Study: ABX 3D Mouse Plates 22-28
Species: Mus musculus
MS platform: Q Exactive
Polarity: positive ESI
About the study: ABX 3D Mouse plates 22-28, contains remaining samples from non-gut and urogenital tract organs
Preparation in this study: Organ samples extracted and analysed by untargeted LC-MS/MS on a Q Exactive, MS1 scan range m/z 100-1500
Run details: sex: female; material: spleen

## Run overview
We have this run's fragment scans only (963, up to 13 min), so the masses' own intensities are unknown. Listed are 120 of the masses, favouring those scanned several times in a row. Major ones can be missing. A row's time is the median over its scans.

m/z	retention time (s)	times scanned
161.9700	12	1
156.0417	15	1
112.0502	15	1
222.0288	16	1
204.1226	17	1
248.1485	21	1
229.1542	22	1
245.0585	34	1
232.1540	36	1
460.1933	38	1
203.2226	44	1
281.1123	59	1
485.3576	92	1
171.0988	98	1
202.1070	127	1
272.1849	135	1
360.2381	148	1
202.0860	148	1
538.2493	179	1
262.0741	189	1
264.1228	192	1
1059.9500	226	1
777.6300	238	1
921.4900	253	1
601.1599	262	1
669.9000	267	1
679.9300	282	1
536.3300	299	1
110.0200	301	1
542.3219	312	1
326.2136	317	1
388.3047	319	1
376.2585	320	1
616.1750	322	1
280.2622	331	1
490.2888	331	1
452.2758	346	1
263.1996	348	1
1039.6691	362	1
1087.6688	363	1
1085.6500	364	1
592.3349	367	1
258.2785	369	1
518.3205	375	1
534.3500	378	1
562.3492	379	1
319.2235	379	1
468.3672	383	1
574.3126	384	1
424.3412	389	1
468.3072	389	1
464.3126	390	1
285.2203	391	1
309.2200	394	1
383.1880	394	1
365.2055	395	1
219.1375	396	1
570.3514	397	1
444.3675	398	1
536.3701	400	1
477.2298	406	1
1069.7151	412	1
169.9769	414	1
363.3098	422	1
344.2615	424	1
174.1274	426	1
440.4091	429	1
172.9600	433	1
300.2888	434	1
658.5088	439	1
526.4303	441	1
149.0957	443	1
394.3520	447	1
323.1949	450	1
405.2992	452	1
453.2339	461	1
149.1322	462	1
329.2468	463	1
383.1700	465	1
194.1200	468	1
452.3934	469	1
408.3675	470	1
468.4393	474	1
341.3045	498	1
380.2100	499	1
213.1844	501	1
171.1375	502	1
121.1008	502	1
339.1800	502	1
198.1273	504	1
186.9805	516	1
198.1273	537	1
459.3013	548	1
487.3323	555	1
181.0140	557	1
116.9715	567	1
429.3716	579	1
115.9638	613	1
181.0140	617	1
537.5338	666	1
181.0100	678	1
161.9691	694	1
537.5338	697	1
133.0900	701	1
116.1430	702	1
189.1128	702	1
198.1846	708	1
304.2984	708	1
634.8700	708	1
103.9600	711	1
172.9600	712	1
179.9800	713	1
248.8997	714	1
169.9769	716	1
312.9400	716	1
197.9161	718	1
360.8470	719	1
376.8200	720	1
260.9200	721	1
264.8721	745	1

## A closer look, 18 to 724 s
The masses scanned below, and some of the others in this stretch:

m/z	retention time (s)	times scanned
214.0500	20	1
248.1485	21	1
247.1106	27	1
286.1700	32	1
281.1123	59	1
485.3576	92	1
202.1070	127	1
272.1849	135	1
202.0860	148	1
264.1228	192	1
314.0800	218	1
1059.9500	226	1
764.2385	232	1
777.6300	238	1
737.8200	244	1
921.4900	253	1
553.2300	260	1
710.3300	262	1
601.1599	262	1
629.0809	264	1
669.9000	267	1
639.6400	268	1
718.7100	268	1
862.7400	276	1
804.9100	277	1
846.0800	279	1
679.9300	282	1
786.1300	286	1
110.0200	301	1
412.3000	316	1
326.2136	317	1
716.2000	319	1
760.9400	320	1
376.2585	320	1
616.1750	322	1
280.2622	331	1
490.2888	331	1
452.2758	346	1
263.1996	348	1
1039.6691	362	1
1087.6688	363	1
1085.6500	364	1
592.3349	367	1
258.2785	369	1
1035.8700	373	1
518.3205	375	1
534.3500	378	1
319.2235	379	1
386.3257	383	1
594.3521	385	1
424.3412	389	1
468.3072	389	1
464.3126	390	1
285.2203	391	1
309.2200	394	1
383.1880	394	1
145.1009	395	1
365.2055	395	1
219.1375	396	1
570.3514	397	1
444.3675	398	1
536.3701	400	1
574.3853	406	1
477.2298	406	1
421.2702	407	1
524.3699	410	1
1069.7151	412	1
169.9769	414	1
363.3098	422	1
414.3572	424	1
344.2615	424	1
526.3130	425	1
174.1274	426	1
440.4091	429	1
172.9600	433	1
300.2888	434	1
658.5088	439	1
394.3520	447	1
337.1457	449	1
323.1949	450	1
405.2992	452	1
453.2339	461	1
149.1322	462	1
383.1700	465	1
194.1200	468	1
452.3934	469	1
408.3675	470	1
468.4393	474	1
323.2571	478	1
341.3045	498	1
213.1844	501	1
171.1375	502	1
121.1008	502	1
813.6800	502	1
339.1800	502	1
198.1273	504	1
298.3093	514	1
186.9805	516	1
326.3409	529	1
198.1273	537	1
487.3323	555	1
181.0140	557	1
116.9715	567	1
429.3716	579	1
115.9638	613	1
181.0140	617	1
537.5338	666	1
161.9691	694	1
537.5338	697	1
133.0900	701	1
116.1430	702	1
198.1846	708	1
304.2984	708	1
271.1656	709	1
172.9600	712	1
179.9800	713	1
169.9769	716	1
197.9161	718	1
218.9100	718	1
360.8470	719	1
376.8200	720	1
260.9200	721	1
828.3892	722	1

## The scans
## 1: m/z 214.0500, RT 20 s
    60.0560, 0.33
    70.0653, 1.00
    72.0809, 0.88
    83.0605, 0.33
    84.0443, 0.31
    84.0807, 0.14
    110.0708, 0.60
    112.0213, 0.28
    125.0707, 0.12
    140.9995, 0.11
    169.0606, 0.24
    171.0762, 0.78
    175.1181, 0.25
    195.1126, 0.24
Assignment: By mass alone: 125.0707 C6H9N2O+, 110.0708 C5H8N3+, 83.0605 C4H7N2+. Possible markers: 110.0708 (histidine immonium).

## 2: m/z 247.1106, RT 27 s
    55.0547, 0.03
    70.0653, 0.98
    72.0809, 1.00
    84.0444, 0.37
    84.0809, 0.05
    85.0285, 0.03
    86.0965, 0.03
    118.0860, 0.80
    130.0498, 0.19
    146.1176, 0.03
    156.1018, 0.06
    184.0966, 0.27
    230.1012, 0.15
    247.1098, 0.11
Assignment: Ion C10H19N2O3S+, likely [M+H]+ of C10H18N2O3S; structure open.
Ranked candidates for C10H18N2O3S [M+H]+:
Prolyl-Methionine, CSCCC(NC(=O)C1CCCN1)C(=O)O 0.43
not listed 0.57
Peak formulas, by exact mass:
70.0653 C4H8N+
72.0809 C4H10N+
84.0444 C4H6NO+
84.0809 C5H10N+
118.0860 C5H12NO2+
130.0498 C5H8NO3+
156.1018 C8H14NO2+
184.0966 C9H14NO3+
247.1098 precursor

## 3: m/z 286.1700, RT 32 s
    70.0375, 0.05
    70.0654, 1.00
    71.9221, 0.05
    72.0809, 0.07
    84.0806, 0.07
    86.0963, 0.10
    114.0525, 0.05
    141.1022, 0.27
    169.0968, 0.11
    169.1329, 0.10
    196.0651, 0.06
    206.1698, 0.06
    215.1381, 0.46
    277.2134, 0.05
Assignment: By mass alone: 141.1022 C7H13N2O+, 86.0963 C5H12N+, 84.0806 C5H10N+, 72.0809 C4H10N+, 70.0654 C4H8N+. Possible markers: 70.0654 (proline immonium).

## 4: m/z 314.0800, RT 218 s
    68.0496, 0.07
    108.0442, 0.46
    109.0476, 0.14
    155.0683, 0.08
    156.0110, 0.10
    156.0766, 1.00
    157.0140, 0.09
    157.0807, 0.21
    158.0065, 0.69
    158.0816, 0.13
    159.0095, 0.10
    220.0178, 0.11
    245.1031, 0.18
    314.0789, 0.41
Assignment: By mass alone: 156.0766 C6H10N3O2+, 108.0442 C6H6NO+, 68.0496 C4H6N+.

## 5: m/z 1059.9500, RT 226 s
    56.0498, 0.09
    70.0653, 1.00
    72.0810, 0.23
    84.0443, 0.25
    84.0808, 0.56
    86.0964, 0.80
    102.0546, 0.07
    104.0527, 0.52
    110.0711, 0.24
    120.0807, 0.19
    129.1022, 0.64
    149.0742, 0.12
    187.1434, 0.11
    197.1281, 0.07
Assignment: By mass alone: 129.1022 C6H13N2O+, 120.0807 C8H10N+, 110.0711 C5H8N3+, 102.0546 C4H8NO2+, 86.0964 C5H12N+, 84.0808 C5H10N+, 84.0443 C4H6NO+, 72.0810 C4H10N+, 70.0653 C4H8N+, 56.0498 C3H6N+. Possible markers: 120.0807 (phenylalanine immonium), 110.0711 (histidine immonium), 86.0964 (leucine or isoleucine immonium).

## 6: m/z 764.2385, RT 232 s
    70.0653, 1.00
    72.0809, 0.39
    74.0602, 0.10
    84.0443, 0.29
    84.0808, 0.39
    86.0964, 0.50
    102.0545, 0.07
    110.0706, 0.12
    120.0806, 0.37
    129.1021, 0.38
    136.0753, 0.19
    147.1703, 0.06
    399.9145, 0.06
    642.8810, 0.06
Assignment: By mass alone: 136.0753 C8H10NO+, 129.1021 C6H13N2O+, 120.0806 C8H10N+, 110.0706 C5H8N3+, 102.0545 C4H8NO2+, 86.0964 C5H12N+, 84.0808 C5H10N+, 84.0443 C4H6NO+, 74.0602 C3H8NO+, 72.0809 C4H10N+, 70.0653 C4H8N+. Possible markers: 136.0753 (tyrosine immonium), 120.0806 (phenylalanine immonium), 86.0964 (leucine or isoleucine immonium).

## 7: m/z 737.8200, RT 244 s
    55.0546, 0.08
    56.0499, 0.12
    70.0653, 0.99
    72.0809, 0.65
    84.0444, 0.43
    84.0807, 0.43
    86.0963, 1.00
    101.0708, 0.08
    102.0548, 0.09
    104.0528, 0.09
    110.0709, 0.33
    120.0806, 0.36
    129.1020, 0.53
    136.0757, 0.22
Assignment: By mass alone: 136.0757 C8H10NO+, 129.1020 C6H13N2O+, 120.0806 C8H10N+, 110.0709 C5H8N3+, 102.0548 C4H8NO2+, 101.0708 C4H9N2O+, 86.0963 C5H12N+, 84.0807 C5H10N+, 84.0444 C4H6NO+, 72.0809 C4H10N+, 70.0653 C4H8N+, 56.0499 C3H6N+, 55.0546 C4H7+. Possible markers: 136.0757 (tyrosine immonium), 120.0806 (phenylalanine immonium), 110.0709 (histidine immonium).

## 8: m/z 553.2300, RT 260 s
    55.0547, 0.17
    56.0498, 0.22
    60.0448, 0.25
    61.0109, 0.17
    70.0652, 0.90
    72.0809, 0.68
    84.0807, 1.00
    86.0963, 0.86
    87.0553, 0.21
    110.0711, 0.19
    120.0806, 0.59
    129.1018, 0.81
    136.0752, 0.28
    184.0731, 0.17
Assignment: By mass alone: 136.0752 C8H10NO+, 129.1018 C6H13N2O+, 120.0806 C8H10N+, 110.0711 C5H8N3+, 87.0553 C3H7N2O+, 86.0963 C5H12N+, 84.0807 C5H10N+, 72.0809 C4H10N+, 70.0652 C4H8N+, 60.0448 C2H6NO+, 56.0498 C3H6N+, 55.0547 C4H7+. Possible markers: 136.0752 (tyrosine immonium), 120.0806 (phenylalanine immonium), 110.0711 (histidine immonium).

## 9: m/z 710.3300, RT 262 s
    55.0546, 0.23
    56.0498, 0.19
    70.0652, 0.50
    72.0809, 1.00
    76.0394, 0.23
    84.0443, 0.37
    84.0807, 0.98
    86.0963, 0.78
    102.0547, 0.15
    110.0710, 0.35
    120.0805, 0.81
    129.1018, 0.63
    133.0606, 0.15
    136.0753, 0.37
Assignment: By mass alone: 136.0753 C8H10NO+, 129.1018 C6H13N2O+, 120.0805 C8H10N+, 110.0710 C5H8N3+, 102.0547 C4H8NO2+, 86.0963 C5H12N+, 84.0807 C5H10N+, 84.0443 C4H6NO+, 76.0394 C2H6NO2+, 72.0809 C4H10N+, 70.0652 C4H8N+, 56.0498 C3H6N+, 55.0546 C4H7+. Possible markers: 136.0753 (tyrosine immonium), 120.0805 (phenylalanine immonium), 110.0710 (histidine immonium). Ranked ion formulas (unconfirmed): C30H52N3O16+, score 0.22.

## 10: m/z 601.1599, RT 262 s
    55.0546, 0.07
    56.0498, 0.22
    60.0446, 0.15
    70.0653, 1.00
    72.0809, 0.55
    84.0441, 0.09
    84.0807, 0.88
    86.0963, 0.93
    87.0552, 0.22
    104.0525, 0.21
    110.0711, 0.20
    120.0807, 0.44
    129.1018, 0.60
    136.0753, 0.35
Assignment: By mass alone: 136.0753 C8H10NO+, 129.1018 C6H13N2O+, 120.0807 C8H10N+, 110.0711 C5H8N3+, 87.0552 C3H7N2O+, 86.0963 C5H12N+, 84.0807 C5H10N+, 84.0441 C4H6NO+, 72.0809 C4H10N+, 70.0653 C4H8N+, 60.0446 C2H6NO+, 56.0498 C3H6N+, 55.0546 C4H7+. Possible markers: 136.0753 (tyrosine immonium), 120.0807 (phenylalanine immonium), 110.0711 (histidine immonium).

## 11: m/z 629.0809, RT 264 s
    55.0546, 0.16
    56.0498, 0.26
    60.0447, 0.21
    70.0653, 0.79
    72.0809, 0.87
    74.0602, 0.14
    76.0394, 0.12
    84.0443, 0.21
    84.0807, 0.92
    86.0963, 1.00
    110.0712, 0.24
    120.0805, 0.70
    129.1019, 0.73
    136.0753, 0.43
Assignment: By mass alone: 136.0753 C8H10NO+, 129.1019 C6H13N2O+, 120.0805 C8H10N+, 110.0712 C5H8N3+, 86.0963 C5H12N+, 84.0807 C5H10N+, 84.0443 C4H6NO+, 76.0394 C2H6NO2+, 74.0602 C3H8NO+, 72.0809 C4H10N+, 70.0653 C4H8N+, 60.0447 C2H6NO+, 56.0498 C3H6N+, 55.0546 C4H7+. Possible markers: 136.0753 (tyrosine immonium), 120.0805 (phenylalanine immonium), 110.0712 (histidine immonium).

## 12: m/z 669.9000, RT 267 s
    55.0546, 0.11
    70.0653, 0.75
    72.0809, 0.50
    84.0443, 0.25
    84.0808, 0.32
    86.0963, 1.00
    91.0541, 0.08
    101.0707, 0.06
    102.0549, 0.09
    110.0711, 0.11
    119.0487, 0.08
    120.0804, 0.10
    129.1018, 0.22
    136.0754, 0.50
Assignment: By mass alone: 136.0754 C8H10NO+, 129.1018 C6H13N2O+, 120.0804 C8H10N+, 110.0711 C5H8N3+, 102.0549 C4H8NO2+, 101.0707 C4H9N2O+, 91.0541 C7H7+, 86.0963 C5H12N+, 84.0808 C5H10N+, 84.0443 C4H6NO+, 72.0809 C4H10N+, 70.0653 C4H8N+, 55.0546 C4H7+. Possible markers: 136.0754 (tyrosine immonium), 86.0963 (leucine or isoleucine immonium), 84.0808 (lysine or pipecolate immonium).

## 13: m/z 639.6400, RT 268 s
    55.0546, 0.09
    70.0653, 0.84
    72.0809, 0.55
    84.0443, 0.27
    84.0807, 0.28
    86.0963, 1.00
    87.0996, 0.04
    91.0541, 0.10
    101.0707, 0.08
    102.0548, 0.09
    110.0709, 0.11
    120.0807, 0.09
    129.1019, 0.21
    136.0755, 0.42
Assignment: By mass alone: 136.0755 C8H10NO+, 129.1019 C6H13N2O+, 120.0807 C8H10N+, 110.0709 C5H8N3+, 102.0548 C4H8NO2+, 101.0707 C4H9N2O+, 91.0541 C7H7+, 86.0963 C5H12N+, 84.0807 C5H10N+, 84.0443 C4H6NO+, 72.0809 C4H10N+, 70.0653 C4H8N+, 55.0546 C4H7+. Possible markers: 136.0755 (tyrosine immonium), 86.0963 (leucine or isoleucine immonium), 84.0807 (lysine or pipecolate immonium). Ranked ion formulas (unconfirmed): C40H83N2O3+, score 0.20.

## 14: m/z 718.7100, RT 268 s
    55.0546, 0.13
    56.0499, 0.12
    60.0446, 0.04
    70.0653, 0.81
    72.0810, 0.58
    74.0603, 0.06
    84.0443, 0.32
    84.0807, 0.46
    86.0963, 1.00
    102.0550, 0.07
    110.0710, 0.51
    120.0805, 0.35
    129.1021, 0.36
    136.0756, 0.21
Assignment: By mass alone: 136.0756 C8H10NO+, 129.1021 C6H13N2O+, 120.0805 C8H10N+, 110.0710 C5H8N3+, 102.0550 C4H8NO2+, 86.0963 C5H12N+, 84.0807 C5H10N+, 84.0443 C4H6NO+, 74.0603 C3H8NO+, 72.0810 C4H10N+, 70.0653 C4H8N+, 56.0499 C3H6N+, 55.0546 C4H7+. Possible markers: 136.0756 (tyrosine immonium), 120.0805 (phenylalanine immonium), 110.0710 (histidine immonium).

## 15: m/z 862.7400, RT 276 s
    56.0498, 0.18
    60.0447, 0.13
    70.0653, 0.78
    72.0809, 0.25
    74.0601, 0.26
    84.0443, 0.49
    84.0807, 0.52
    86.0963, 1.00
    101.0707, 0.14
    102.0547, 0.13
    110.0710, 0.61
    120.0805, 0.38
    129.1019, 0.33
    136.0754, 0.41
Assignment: By mass alone: 136.0754 C8H10NO+, 129.1019 C6H13N2O+, 120.0805 C8H10N+, 110.0710 C5H8N3+, 102.0547 C4H8NO2+, 101.0707 C4H9N2O+, 86.0963 C5H12N+, 84.0807 C5H10N+, 84.0443 C4H6NO+, 74.0601 C3H8NO+, 72.0809 C4H10N+, 70.0653 C4H8N+, 60.0447 C2H6NO+, 56.0498 C3H6N+. Possible markers: 136.0754 (tyrosine immonium), 120.0805 (phenylalanine immonium), 110.0710 (histidine immonium).

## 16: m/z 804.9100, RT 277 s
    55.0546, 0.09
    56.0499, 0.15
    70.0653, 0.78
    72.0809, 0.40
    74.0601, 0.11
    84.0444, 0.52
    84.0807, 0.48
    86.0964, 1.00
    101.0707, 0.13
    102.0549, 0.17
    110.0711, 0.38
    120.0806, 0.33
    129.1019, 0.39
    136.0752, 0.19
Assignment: By mass alone: 136.0752 C8H10NO+, 129.1019 C6H13N2O+, 120.0806 C8H10N+, 110.0711 C5H8N3+, 102.0549 C4H8NO2+, 101.0707 C4H9N2O+, 86.0964 C5H12N+, 84.0807 C5H10N+, 84.0444 C4H6NO+, 74.0601 C3H8NO+, 72.0809 C4H10N+, 70.0653 C4H8N+, 56.0499 C3H6N+, 55.0546 C4H7+. Possible markers: 136.0752 (tyrosine immonium), 120.0806 (phenylalanine immonium), 110.0711 (histidine immonium).

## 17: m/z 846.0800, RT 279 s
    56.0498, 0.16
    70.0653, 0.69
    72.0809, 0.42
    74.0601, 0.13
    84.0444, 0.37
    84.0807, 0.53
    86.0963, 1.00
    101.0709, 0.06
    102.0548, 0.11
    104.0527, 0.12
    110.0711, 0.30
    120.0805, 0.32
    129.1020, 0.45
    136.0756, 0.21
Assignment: By mass alone: 136.0756 C8H10NO+, 129.1020 C6H13N2O+, 120.0805 C8H10N+, 110.0711 C5H8N3+, 102.0548 C4H8NO2+, 101.0709 C4H9N2O+, 86.0963 C5H12N+, 84.0807 C5H10N+, 84.0444 C4H6NO+, 74.0601 C3H8NO+, 72.0809 C4H10N+, 70.0653 C4H8N+, 56.0498 C3H6N+. Possible markers: 136.0756 (tyrosine immonium), 120.0805 (phenylalanine immonium), 110.0711 (histidine immonium).

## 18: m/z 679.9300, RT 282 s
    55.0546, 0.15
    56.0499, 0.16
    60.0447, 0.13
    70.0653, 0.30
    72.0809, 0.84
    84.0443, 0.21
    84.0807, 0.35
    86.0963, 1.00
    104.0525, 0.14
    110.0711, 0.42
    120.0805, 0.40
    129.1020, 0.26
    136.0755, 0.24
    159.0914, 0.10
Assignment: By mass alone: 159.0914 C10H11N2+, 136.0755 C8H10NO+, 129.1020 C6H13N2O+, 120.0805 C8H10N+, 110.0711 C5H8N3+, 86.0963 C5H12N+, 84.0807 C5H10N+, 84.0443 C4H6NO+, 72.0809 C4H10N+, 70.0653 C4H8N+, 60.0447 C2H6NO+, 56.0499 C3H6N+, 55.0546 C4H7+. Possible markers: 136.0755 (tyrosine immonium), 120.0805 (phenylalanine immonium), 110.0711 (histidine immonium).

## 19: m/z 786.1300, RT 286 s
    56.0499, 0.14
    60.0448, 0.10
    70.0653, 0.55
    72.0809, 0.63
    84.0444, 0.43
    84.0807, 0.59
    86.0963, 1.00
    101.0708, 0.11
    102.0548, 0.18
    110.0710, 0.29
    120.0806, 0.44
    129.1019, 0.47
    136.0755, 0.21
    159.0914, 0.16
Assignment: By mass alone: 159.0914 C10H11N2+, 136.0755 C8H10NO+, 129.1019 C6H13N2O+, 120.0806 C8H10N+, 110.0710 C5H8N3+, 102.0548 C4H8NO2+, 101.0708 C4H9N2O+, 86.0963 C5H12N+, 84.0807 C5H10N+, 84.0444 C4H6NO+, 72.0809 C4H10N+, 70.0653 C4H8N+, 60.0448 C2H6NO+, 56.0499 C3H6N+. Possible markers: 159.0914 (tryptophan immonium), 136.0755 (tyrosine immonium), 120.0806 (phenylalanine immonium).

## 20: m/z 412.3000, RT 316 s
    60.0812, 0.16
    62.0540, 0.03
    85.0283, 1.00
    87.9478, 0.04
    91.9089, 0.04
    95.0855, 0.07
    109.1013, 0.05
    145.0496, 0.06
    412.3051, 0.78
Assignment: By mass alone: 145.0496 C6H9O4+, 95.0855 C7H11+, 85.0283 C4H5O2+, 60.0812 C3H10N+. Possible markers: 85.0283 (the acylcarnitine marker).

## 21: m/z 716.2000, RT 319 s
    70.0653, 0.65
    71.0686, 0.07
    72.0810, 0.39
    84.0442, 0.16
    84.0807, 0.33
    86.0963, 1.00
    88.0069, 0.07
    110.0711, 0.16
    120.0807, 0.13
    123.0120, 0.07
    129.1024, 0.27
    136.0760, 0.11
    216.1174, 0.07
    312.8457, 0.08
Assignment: By mass alone: 136.0760 C8H10NO+, 129.1024 C6H13N2O+, 120.0807 C8H10N+, 110.0711 C5H8N3+, 86.0963 C5H12N+, 84.0807 C5H10N+, 84.0442 C4H6NO+, 72.0810 C4H10N+, 70.0653 C4H8N+. Possible markers: 110.0711 (histidine immonium), 86.0963 (leucine or isoleucine immonium), 84.0807 (lysine or pipecolate immonium).

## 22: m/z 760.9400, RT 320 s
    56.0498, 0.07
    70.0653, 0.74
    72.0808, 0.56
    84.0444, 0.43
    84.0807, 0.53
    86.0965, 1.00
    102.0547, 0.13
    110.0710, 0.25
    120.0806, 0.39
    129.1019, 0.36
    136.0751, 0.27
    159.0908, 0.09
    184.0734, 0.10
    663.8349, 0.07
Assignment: By mass alone: 159.0908 C10H11N2+, 136.0751 C8H10NO+, 129.1019 C6H13N2O+, 120.0806 C8H10N+, 110.0710 C5H8N3+, 102.0547 C4H8NO2+, 86.0965 C5H12N+, 84.0807 C5H10N+, 84.0444 C4H6NO+, 72.0808 C4H10N+, 70.0653 C4H8N+, 56.0498 C3H6N+. Possible markers: 136.0751 (tyrosine immonium), 120.0806 (phenylalanine immonium), 110.0710 (histidine immonium).

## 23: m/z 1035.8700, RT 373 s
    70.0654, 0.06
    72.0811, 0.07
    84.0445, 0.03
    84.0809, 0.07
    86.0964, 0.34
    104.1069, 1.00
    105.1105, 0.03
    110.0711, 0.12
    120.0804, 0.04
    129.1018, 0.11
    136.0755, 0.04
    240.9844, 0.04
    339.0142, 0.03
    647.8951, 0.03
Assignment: By mass alone: 129.1018 C6H13N2O+, 110.0711 C5H8N3+, 104.1069 C5H14NO+, 86.0964 C5H12N+, 84.0809 C5H10N+, 72.0811 C4H10N+, 70.0654 C4H8N+. Possible markers: 104.1069 (choline), 86.0964 (leucine or isoleucine immonium).

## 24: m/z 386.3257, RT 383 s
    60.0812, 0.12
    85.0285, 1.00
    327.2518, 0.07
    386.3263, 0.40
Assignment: Lipid: CAR 15:0 (C22H43NO4, [M+H]+).
Peak formulas, by exact mass:
60.0812 C3H10N+
85.0285 C4H5O2+
327.2518 C19H35O4+
386.3263 precursor

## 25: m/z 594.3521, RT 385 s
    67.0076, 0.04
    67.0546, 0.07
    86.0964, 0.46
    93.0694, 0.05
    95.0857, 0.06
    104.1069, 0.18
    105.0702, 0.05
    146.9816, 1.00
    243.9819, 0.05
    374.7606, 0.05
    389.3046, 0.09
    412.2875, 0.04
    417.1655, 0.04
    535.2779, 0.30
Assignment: [M+Na]+ of LPC 22:4, C30H54NO7P.
Peak formulas, by exact mass:
67.0546 C5H7+
86.0964 C5H12N+
93.0694 C7H9+
95.0857 C7H11+
104.1069 C5H14NO+
105.0702 C8H9+
146.9816 C2H5NaO4P+
389.3046 C25H41O3+
535.2779 C27H45NaO7P+

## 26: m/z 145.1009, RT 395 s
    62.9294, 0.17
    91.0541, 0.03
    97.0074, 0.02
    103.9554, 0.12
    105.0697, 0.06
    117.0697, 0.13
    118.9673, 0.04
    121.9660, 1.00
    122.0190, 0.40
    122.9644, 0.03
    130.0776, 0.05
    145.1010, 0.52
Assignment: Best ion formula, uncertain: C11H13+. May be an in-source fragment. Some main peaks are unassigned, so the spectrum may be mixed.

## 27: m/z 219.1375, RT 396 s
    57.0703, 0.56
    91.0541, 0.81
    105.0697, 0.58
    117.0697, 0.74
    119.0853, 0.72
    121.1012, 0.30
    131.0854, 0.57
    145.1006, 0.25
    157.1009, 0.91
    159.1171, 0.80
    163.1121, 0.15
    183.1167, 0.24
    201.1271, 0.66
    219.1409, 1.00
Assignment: The ion is C14H19O2+.
Peak formulas, by exact mass:
57.0703 C4H9+
91.0541 C7H7+
105.0697 C8H9+
117.0697 C9H9+
119.0853 C9H11+
121.1012 C9H13+
131.0854 C10H11+
145.1006 C11H13+
157.1009 C12H13+
159.1171 C12H15+
163.1121 C11H15O+
183.1167 C14H15+
201.1271 C14H17O+

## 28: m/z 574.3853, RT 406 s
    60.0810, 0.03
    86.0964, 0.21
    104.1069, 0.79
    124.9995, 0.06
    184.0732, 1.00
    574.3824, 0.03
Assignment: Level 3: LPC 22:3 | C30H56NO7P | [M+H]+.
Peak formulas, by exact mass:
86.0964 C5H12N+
104.1069 C5H14NO+
124.9995 C2H6O4P+
184.0732 C5H15NO4P+
574.3824 precursor

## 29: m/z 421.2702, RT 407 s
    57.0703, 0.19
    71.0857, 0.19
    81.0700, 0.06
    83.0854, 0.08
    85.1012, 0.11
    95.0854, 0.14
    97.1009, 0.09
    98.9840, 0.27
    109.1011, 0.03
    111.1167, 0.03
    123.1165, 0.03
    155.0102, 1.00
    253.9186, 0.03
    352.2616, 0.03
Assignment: The ion is C23H42KO4+. This ion alone may not settle the call.
Peak formulas, by exact mass:
57.0703 C4H9+
71.0857 C5H11+
81.0700 C6H9+
83.0854 C6H11+
85.1012 C6H13+
95.0854 C7H11+
97.1009 C7H13+
98.9840 C2H4KO2+
155.0102 C5H8KO3+

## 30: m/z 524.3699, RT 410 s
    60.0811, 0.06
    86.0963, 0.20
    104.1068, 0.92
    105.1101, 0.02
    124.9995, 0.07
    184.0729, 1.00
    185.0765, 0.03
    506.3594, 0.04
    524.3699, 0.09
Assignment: [M+H]+ of LPC 18:0, C26H54NO7P (rule-based lipid annotation).
Peak formulas, by exact mass:
60.0811 C3H10N+
86.0963 C5H12N+
104.1068 C5H14NO+
124.9995 C2H6O4P+
184.0729 C5H15NO4P+
524.3699 precursor

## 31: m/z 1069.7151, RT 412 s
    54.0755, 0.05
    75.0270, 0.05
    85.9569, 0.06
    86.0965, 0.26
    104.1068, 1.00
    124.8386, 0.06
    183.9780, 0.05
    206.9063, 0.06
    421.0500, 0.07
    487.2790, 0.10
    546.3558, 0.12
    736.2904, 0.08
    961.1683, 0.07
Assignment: Appears at about the same time as scan 30, and together they fit one molecule, C26H54NO7P, as [M+H]+ there and [2M+Na]+ here. Likely the lipid PC O-18:0 (C26H54NO7P, [2M+Na]+). This ion alone may not settle the call.
Peak formulas, by exact mass:
86.0965 C5H12N+
104.1068 C5H14NO+

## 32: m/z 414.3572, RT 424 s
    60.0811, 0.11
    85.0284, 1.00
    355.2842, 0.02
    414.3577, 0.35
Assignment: Lipid: CAR 17:0 (C24H47NO4, [M+H]+).
Peak formulas, by exact mass:
60.0811 C3H10N+
85.0284 C4H5O2+
414.3577 precursor

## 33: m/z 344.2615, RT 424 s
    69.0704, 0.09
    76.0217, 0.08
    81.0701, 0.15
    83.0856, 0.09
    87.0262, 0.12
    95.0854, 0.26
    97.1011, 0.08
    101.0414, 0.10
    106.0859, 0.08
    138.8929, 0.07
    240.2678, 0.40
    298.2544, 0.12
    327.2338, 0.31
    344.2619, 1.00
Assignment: Ion C19H38NO2S+, likely [M+H]+ of C19H37NO2S; structure open.
Ranked candidates for C19H37NO2S [M+H]+:
CCCCCCCCCCCCCCCC1NC(C(=O)O)CS1 (in silico) 0.21
not listed 0.79
Peak formulas, by exact mass:
69.0704 C5H9+
76.0217 C2H6NS+
81.0701 C6H9+
83.0856 C6H11+
87.0262 C4H7S+
95.0854 C7H11+
97.1011 C7H13+
101.0414 C5H9S+
106.0859 C4H12NO2+
240.2678 C16H34N+
327.2338 C19H35O2S+
344.2619 precursor

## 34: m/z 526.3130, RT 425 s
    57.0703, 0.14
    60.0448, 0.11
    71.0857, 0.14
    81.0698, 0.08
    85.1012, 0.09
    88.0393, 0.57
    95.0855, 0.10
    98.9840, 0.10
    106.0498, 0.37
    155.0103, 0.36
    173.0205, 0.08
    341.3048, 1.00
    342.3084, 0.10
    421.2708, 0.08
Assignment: Tentative: LPS 18:0 (C24H48NO9P, [M+H]+). The spectrum gives chain length, not branching or attachment site.
Peak formulas, by exact mass:
95.0855 C7H11+
98.9840 H4O4P+
106.0498 C3H8NO3+
155.0103 C3H8O5P+
173.0205 C3H10O6P+
341.3048 C21H41O3+
421.2708 C21H42O6P+

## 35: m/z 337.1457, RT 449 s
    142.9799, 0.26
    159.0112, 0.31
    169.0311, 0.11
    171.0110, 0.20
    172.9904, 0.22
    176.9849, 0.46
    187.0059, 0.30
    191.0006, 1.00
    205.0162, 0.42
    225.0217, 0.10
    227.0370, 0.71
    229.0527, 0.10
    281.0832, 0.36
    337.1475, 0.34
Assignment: Losses from the precursor: C4H8 to 281.0832.

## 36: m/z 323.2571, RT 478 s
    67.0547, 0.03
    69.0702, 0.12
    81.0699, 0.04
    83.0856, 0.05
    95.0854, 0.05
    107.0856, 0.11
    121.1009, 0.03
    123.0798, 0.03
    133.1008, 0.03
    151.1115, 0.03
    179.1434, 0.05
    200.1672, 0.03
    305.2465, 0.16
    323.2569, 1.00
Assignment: Ion C20H35O3+, likely [M+H]+ of C20H34O3; structure open.
Ranked candidates for C20H34O3 [M+H]+:
CCCc1oc(CCCCCCCCCCC(=O)O)c(C)c1C 0.19
CCCCCc1oc(CCCCCCCCC(=O)O)c(C)c1C 0.10
not listed 0.71
Peak formulas, by exact mass:
67.0547 C5H7+
69.0702 C5H9+
81.0699 C6H9+
83.0856 C6H11+
95.0854 C7H11+
107.0856 C8H11+
121.1009 C9H13+
123.0798 C8H11O+
133.1008 C10H13+
151.1115 C10H15O+
179.1434 C12H19O+
305.2465 C20H33O2+
323.2569 precursor

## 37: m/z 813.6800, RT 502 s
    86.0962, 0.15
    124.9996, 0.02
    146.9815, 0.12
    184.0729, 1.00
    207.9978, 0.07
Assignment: [M+H]+ of SM 42:2;O2, C47H93N2O6P.
Peak formulas, by exact mass:
86.0962 C5H12N+
184.0729 C5H15NO4P+

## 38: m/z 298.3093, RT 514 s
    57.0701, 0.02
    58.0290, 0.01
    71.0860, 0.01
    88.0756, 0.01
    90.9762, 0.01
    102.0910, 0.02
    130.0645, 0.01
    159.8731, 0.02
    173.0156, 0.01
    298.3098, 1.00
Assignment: The ion is C19H40NO+.
Peak formulas, by exact mass:
57.0701 C4H9+
58.0290 C2H4NO+
71.0860 C5H11+
88.0756 C4H10NO+
102.0910 C5H12NO+
298.3098 precursor

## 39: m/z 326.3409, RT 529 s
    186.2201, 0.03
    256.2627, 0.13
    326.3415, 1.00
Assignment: The ion is C21H44NO+.
Peak formulas, by exact mass:
256.2627 C16H34NO+
326.3415 precursor

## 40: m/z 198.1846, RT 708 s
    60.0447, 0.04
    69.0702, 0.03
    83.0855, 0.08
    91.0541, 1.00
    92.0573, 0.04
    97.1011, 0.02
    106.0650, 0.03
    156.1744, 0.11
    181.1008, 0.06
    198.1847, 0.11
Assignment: Ion C12H24NO+, likely [M+H]+ of C12H23NO; structure open.
Peak formulas, by exact mass:
83.0855 C6H11+
91.0541 C7H7+
156.1744 C10H22N+
198.1847 precursor

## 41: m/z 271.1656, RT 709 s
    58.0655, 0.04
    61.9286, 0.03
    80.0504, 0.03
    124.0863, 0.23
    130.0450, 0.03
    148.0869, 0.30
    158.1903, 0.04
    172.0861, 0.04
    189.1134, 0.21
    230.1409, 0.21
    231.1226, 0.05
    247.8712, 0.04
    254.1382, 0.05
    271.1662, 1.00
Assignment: The ion is C14H19N6+. This ion alone may not settle the call.
Peak formulas, by exact mass:
58.0655 C3H8N+
124.0863 C6H10N3+
148.0869 C8H10N3+
172.0861 C10H10N3+
189.1134 C10H13N4+
271.1662 precursor

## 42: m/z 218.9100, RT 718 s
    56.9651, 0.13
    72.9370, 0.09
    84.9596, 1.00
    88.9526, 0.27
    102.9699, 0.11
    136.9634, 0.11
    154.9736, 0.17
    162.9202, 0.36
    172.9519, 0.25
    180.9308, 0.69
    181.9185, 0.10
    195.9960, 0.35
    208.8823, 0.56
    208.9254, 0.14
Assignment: Reads as inorganic or metal-containing ion.

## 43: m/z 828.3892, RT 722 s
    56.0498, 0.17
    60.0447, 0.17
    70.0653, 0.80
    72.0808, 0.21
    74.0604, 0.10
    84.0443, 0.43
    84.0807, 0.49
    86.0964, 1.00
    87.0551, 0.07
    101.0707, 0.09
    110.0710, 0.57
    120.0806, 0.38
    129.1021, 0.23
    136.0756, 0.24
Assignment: Best ion formula, uncertain: C43H54N7O10+.
Peak formulas, by exact mass:
56.0498 C3H6N+
60.0447 C2H6NO+
70.0653 C4H8N+
72.0808 C4H10N+
74.0604 C3H8NO+
84.0443 C4H6NO+
84.0807 C5H10N+
86.0964 C5H12N+
87.0551 C3H7N2O+
101.0707 C4H9N2O+
110.0710 C5H8N3+
120.0806 C8H10N+
129.1021 C6H13N2O+
136.0756 C8H10NO+

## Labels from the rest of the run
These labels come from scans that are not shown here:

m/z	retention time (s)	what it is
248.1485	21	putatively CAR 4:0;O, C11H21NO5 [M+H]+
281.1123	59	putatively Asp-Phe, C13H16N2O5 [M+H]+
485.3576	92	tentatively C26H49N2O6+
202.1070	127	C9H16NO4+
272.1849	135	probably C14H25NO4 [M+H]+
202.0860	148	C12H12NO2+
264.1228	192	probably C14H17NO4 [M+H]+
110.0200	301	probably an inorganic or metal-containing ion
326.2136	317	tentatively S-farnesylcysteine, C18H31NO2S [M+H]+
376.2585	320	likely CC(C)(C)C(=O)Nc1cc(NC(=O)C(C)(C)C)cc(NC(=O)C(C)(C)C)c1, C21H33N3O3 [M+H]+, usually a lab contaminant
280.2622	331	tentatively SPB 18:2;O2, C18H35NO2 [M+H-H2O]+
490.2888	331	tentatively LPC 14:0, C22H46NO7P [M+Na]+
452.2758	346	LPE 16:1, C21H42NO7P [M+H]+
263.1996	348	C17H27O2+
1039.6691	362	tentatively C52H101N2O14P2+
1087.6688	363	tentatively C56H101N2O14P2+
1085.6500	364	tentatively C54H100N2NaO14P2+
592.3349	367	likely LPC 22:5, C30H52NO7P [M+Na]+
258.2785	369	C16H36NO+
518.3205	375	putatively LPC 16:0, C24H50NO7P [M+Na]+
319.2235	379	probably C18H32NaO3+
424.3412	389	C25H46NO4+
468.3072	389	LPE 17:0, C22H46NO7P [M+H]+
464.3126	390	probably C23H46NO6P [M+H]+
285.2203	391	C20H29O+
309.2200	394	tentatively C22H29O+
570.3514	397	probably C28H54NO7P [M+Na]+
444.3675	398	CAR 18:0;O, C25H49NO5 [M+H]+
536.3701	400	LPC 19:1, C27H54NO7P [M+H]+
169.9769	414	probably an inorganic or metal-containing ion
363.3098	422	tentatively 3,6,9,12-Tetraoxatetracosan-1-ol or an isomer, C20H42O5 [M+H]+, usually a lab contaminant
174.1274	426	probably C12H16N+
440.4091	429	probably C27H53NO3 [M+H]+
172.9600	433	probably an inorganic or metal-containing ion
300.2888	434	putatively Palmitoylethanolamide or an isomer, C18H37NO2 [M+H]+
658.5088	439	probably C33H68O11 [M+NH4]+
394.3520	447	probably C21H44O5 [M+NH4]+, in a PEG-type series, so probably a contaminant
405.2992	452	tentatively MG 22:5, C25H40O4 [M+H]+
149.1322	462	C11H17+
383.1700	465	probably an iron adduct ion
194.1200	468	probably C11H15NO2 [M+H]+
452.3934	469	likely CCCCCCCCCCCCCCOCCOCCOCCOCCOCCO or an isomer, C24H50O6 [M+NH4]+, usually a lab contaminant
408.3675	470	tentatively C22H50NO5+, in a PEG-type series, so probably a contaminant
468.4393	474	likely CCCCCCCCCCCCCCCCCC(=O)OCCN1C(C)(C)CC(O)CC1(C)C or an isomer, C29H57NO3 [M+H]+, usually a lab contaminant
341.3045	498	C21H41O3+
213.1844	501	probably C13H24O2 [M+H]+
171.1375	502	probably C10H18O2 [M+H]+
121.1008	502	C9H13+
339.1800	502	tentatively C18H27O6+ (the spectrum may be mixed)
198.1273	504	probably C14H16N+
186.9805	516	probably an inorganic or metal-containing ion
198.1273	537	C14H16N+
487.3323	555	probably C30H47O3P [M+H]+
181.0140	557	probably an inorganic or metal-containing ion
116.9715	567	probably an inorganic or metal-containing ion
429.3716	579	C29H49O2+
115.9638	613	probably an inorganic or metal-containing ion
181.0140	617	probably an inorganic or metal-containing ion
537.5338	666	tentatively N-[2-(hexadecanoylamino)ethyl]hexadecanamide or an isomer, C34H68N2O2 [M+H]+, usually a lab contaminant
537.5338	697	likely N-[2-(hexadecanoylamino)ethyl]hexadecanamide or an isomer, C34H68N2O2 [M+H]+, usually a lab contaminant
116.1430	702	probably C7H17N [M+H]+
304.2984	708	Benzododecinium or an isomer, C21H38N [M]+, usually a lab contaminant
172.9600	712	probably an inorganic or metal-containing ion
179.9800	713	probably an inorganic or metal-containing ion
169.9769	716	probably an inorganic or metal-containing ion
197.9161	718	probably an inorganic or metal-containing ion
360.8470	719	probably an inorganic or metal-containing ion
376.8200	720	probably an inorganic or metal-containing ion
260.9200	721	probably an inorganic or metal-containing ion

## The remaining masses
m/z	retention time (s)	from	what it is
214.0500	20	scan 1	no label
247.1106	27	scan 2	probably C10H18N2O3S [M+H]+
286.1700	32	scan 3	no label
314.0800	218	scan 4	no label
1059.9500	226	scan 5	no label
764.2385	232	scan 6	no label
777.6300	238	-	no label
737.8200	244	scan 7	no label
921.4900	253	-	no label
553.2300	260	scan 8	no label
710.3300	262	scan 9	no label
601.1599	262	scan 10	no label
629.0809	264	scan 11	no label
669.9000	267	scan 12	no label
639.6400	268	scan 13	no label
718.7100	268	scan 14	no label
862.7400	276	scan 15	no label
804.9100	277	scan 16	no label
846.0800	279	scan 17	no label
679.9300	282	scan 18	no label
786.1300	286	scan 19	no label
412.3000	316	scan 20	no label
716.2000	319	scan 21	no label
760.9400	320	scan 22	no label
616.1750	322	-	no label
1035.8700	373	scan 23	no label
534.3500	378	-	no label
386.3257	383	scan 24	CAR 15:0, C22H43NO4 [M+H]+
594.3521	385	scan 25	LPC 22:4, C30H54NO7P [M+Na]+
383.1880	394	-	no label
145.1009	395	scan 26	tentatively C11H13+ (the spectrum may be mixed)
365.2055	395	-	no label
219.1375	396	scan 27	C14H19O2+
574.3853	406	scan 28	LPC 22:3, C30H56NO7P [M+H]+
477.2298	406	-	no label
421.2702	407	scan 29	probably C23H42KO4+
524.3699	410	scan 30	LPC 18:0, C26H54NO7P [M+H]+
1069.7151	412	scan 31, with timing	probably [2M+Na]+ of the molecule that gives 524.3699 (LPC 18:0)
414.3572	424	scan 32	CAR 17:0, C24H47NO4 [M+H]+
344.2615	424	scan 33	probably C19H37NO2S [M+H]+
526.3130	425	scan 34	tentatively LPS 18:0 or an isomer, C24H48NO9P [M+H]+
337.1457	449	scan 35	no label
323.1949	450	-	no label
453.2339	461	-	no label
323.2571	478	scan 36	probably C20H34O3 [M+H]+
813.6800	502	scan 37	SM 42:2;O2, C47H93N2O6P [M+H]+
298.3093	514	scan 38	C19H40NO+
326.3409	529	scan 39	C21H44NO+
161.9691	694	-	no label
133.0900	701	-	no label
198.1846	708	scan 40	probably C12H23NO [M+H]+
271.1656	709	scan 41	probably C14H19N6+
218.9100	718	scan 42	probably an inorganic or metal-containing ion
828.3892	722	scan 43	tentatively C43H54N7O10+

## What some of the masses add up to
- At 410 s, 2 masses probably come from one molecule, LPC 18:0 (C26H54NO7P): 524.3699 [M+H]+ and 1069.7151 [2M+Na]+.